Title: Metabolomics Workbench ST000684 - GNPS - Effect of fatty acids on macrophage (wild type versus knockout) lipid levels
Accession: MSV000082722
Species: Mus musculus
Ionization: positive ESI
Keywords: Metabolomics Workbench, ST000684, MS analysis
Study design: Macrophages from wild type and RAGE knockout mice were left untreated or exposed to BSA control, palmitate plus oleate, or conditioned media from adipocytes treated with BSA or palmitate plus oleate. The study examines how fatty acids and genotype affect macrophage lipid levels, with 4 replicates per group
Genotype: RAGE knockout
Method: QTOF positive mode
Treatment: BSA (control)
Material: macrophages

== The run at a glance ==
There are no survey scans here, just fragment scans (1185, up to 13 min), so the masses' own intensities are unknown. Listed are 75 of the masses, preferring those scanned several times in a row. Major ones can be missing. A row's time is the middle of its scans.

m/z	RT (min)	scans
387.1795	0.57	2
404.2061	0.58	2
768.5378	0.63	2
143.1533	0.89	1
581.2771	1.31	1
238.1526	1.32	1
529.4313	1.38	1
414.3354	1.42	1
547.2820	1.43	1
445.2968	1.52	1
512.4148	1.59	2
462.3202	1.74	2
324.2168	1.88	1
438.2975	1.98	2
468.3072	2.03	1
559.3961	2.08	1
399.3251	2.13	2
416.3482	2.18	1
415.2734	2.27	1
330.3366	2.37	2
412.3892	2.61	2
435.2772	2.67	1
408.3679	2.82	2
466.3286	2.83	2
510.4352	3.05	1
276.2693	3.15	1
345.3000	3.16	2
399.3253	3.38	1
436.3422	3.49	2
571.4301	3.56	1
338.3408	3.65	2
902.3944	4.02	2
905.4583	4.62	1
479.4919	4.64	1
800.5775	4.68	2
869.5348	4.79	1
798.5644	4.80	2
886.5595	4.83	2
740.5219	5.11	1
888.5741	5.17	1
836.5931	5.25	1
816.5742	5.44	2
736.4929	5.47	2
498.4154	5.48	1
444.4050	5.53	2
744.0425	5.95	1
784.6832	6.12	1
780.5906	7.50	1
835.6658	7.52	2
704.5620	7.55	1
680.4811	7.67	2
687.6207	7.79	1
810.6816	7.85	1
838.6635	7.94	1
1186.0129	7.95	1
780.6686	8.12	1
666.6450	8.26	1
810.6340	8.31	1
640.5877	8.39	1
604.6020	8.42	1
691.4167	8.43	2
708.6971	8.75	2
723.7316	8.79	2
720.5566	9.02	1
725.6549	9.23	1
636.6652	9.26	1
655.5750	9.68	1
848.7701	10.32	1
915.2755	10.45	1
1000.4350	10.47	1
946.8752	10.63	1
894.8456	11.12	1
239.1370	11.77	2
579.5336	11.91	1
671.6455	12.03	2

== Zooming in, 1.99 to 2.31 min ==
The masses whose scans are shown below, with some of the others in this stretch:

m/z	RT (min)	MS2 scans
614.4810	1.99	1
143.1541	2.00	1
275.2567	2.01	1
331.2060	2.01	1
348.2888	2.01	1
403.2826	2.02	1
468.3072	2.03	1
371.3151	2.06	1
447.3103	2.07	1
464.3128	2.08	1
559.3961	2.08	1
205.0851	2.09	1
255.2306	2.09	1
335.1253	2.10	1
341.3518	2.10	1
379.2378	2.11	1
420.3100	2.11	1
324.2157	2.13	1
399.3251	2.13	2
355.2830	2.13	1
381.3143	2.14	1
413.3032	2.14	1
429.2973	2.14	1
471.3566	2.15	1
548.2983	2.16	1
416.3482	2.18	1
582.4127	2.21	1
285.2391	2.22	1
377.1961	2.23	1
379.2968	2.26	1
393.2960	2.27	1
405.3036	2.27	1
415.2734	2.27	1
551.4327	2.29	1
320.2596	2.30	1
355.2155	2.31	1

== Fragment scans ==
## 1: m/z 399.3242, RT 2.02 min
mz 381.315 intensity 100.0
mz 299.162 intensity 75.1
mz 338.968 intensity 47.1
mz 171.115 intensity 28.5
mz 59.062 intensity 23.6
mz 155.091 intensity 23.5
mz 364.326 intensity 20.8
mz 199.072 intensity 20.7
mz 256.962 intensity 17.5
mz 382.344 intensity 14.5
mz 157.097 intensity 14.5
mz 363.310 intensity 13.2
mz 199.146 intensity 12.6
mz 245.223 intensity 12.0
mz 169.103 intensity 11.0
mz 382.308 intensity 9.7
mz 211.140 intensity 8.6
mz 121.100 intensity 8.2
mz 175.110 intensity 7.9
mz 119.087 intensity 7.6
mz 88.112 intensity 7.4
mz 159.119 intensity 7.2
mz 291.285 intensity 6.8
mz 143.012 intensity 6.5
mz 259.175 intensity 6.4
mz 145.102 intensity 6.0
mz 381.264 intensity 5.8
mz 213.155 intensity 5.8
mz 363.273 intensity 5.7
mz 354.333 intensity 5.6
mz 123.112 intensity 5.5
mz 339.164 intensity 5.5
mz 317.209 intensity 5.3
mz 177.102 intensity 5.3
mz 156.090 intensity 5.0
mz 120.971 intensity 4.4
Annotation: Fragments with one fitting formula: 157.097 C7H13N2O2+, 145.102 C11H13+, 121.100 C9H13+, 88.112 C5H14N+.

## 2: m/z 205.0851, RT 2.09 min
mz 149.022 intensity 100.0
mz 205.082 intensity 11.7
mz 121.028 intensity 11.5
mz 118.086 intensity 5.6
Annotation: Composition C12H13O3+; not identified further. This scan alone may not settle the call. Much of the strong signal is not assigned to this ion.

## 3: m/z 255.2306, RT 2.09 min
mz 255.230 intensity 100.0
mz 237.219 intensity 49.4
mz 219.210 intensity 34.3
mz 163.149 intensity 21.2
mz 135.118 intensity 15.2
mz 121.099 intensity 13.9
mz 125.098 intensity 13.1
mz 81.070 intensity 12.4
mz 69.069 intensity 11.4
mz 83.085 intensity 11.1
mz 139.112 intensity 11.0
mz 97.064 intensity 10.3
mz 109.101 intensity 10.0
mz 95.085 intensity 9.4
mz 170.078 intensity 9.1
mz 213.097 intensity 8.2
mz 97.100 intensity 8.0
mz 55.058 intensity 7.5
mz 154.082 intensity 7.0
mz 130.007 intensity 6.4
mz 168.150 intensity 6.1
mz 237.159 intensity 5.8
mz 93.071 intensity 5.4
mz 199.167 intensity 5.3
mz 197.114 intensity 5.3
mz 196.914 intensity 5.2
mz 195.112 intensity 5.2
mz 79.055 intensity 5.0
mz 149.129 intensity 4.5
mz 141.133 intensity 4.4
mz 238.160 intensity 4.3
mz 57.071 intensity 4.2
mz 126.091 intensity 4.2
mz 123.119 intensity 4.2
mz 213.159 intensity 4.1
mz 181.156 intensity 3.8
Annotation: Composition C16H31O2+; not identified further.

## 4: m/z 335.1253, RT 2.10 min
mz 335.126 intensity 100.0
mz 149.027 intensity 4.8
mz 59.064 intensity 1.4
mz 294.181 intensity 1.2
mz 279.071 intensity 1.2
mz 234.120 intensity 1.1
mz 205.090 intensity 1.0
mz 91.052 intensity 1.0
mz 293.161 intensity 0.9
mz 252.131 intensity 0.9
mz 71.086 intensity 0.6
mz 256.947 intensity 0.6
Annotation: Best ion formula, uncertain: C19H20NaO4+.

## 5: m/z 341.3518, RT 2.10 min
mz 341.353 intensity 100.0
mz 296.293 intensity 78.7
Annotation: Likely formula C21H44N2O ([M+H]+, ion C21H45N2O+).
Annotated peaks: 341.353 C21H45N2O+ precursor; 296.293 C19H38NO+
Possible structures for C21H44N2O [M+H]+ (probability): N-[3-(dimethylamino)propyl]hexadecanamide, CCCCCCCCCCCCCCCC(=O)NCCCN(C)C: 0.46; none of these: 0.54

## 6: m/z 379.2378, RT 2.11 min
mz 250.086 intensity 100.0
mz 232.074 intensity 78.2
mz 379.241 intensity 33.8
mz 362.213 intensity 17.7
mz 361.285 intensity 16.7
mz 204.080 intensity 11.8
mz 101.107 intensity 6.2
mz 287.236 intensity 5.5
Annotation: Best structure, with high confidence: Octocrylene, CCCCC(CC)COC(=O)C(C#N)=C(c1ccccc1)c1ccccc1 (C24H27NO2, [M+NH4]+).
Annotated peaks: 379.241 C24H31N2O2+ precursor; 362.213 C24H28NO2+; 250.086 C16H12NO2+ (*OC(=O)C(C#N)=C(c1ccccc1)c1ccccc1); 204.080 C15H10N+ (*C(C#N)=C(c1ccccc1)c1ccccc1); 101.107 C5H13N2+
Possible structures for C24H27NO2 [M+NH4]+ (probability): Octocrylene, CCCCC(CC)COC(=O)C(C#N)=C(c1ccccc1)c1ccccc1: 0.90; none of these: 0.10

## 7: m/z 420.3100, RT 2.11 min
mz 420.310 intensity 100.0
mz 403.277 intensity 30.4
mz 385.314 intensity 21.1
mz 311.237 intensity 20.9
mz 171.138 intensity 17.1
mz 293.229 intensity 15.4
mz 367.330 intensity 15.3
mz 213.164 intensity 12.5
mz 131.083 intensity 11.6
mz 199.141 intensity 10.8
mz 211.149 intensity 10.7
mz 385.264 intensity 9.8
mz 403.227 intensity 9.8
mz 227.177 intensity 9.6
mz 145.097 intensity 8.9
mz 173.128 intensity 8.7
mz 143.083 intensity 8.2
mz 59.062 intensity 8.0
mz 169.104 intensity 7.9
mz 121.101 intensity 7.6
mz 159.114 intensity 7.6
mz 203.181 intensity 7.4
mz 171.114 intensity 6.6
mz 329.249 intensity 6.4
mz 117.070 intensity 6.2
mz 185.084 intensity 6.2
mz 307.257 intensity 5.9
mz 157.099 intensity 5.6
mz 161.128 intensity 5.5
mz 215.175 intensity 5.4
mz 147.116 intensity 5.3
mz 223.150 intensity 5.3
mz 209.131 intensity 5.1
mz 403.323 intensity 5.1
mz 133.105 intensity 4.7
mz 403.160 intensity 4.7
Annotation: Best ion formula, uncertain: C25H42NO4+.

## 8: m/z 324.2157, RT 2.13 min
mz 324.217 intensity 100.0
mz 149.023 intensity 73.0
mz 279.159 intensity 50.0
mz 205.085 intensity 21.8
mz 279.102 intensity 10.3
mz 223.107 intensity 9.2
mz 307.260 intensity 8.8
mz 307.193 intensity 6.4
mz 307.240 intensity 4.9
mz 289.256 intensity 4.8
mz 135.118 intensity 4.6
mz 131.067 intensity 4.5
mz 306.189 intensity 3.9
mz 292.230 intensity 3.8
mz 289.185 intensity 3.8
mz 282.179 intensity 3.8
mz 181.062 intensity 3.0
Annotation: Best ion formula, uncertain: C18H30NO4+. This scan alone may not settle the call.
Annotated peaks: 324.217 C18H30NO4+ precursor; 279.159 C16H23O4+; 149.023 C8H5O3+

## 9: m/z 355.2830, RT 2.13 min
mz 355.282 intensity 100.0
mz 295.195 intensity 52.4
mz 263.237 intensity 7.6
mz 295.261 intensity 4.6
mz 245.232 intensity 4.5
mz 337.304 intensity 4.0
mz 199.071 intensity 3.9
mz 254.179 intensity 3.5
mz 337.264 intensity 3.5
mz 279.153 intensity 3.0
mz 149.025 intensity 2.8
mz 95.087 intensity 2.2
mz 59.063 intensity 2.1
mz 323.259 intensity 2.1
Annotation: Best ion formula, uncertain: C21H39O4+. This scan alone may not settle the call.

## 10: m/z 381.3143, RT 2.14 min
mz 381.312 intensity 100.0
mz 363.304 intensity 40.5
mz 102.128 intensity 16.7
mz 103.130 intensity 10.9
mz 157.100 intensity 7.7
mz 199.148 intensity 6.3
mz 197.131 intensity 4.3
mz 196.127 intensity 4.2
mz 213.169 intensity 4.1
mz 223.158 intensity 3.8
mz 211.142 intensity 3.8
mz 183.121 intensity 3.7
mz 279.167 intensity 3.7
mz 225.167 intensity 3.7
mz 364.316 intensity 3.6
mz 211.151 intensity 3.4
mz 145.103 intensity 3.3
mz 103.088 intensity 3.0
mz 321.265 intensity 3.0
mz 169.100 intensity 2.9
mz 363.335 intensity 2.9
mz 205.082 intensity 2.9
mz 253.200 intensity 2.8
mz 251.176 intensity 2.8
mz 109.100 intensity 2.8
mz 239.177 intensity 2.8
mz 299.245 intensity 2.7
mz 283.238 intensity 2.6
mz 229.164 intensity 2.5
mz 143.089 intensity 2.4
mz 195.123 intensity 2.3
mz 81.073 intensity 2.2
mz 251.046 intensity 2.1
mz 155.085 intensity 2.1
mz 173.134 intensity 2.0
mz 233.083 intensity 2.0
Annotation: Mass differences fit H2O to 363.304. Fragments with one fitting formula: 157.100 C12H13+, 155.085 C12H11+, 102.128 C6H16N+.

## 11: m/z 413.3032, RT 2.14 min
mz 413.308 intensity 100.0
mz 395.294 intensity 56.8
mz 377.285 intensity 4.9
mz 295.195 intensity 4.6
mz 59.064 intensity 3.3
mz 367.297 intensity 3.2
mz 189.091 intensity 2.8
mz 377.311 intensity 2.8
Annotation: Formula candidates: C27H41O3+, score 0.86. If C27H41O3+: fragments: 395.294 C27H39O2+, 377.285 C27H37O+, 367.297 C26H39O+, 189.091 C12H13O2+.

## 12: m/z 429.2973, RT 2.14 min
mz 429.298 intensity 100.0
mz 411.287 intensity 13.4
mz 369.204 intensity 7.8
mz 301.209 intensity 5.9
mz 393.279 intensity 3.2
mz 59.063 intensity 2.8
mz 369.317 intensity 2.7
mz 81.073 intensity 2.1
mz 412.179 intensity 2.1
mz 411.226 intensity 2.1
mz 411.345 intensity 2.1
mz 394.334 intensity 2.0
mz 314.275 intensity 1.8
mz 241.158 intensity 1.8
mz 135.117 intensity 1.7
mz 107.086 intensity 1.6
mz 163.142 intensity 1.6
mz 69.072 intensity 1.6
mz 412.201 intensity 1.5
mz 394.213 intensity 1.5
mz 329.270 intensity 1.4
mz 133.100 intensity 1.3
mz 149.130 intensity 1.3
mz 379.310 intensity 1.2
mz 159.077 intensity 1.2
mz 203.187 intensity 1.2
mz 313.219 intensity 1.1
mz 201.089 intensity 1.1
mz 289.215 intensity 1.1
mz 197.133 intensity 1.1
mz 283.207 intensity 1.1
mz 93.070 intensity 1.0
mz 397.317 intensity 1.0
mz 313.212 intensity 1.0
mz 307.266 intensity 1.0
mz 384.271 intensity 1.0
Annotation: Best ion formula, uncertain: C27H41O4+. This scan alone may not settle the call.

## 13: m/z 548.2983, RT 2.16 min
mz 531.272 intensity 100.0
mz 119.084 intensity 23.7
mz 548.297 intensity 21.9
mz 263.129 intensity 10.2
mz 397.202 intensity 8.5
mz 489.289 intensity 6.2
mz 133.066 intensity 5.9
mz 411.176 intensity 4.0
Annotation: Likely formula C33H38O6 ([M+NH4]+, ion C33H42NO6+).
Annotated peaks: 548.297 C33H42NO6+ precursor; 531.272 C33H39O6+; 397.202 C24H29O5+; 263.129 C18H17NO+•

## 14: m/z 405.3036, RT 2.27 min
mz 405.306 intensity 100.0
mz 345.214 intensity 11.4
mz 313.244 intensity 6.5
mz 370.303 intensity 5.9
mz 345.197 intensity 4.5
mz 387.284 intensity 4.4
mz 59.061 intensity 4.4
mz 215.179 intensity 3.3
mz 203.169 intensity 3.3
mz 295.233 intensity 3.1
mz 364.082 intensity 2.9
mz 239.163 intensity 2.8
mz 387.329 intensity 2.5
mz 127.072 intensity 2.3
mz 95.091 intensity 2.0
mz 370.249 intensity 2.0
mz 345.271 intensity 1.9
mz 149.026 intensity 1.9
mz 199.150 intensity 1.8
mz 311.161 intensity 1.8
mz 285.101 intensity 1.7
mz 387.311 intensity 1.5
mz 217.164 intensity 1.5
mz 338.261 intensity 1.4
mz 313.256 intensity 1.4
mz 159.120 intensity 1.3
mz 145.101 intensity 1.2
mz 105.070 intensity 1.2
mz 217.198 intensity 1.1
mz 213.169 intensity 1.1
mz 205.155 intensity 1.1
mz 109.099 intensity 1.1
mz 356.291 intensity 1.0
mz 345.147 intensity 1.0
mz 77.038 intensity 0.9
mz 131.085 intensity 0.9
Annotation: Fragments with one fitting formula: 145.101 C11H13+, 131.085 C10H11+, 105.070 C8H9+, 77.038 C6H5+, 59.061 C2H7N2+.

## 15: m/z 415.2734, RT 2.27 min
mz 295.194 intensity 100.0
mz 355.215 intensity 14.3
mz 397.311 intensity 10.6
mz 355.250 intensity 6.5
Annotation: Formula candidates: C20H39N4O3S+, score 0.12.

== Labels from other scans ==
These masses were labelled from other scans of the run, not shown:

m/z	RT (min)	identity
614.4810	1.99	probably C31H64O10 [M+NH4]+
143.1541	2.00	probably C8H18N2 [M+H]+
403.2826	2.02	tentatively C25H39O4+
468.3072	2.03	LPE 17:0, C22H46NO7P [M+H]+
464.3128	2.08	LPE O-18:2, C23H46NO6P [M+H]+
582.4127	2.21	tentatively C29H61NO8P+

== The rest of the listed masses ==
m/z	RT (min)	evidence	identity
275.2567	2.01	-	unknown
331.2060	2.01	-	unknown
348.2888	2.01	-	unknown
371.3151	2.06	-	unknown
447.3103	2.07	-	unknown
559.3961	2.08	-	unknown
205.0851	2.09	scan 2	probably C12H13O3+ (the spectrum may be mixed)
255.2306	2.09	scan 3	probably C16H31O2+
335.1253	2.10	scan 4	tentatively C19H20NaO4+
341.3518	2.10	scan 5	probably C21H44N2O [M+H]+
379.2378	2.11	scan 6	Octocrylene, C24H27NO2 [M+NH4]+, usually a lab contaminant
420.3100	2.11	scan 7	tentatively C25H42NO4+
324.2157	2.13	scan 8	tentatively C18H30NO4+
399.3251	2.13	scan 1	unknown
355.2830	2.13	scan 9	tentatively C21H39O4+
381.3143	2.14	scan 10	unknown
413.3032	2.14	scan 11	unknown
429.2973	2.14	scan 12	tentatively C27H41O4+
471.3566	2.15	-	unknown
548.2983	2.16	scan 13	probably C33H38O6 [M+NH4]+
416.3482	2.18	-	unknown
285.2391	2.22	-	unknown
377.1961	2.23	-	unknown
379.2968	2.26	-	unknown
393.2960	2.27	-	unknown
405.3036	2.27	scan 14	unknown
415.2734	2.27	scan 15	unknown
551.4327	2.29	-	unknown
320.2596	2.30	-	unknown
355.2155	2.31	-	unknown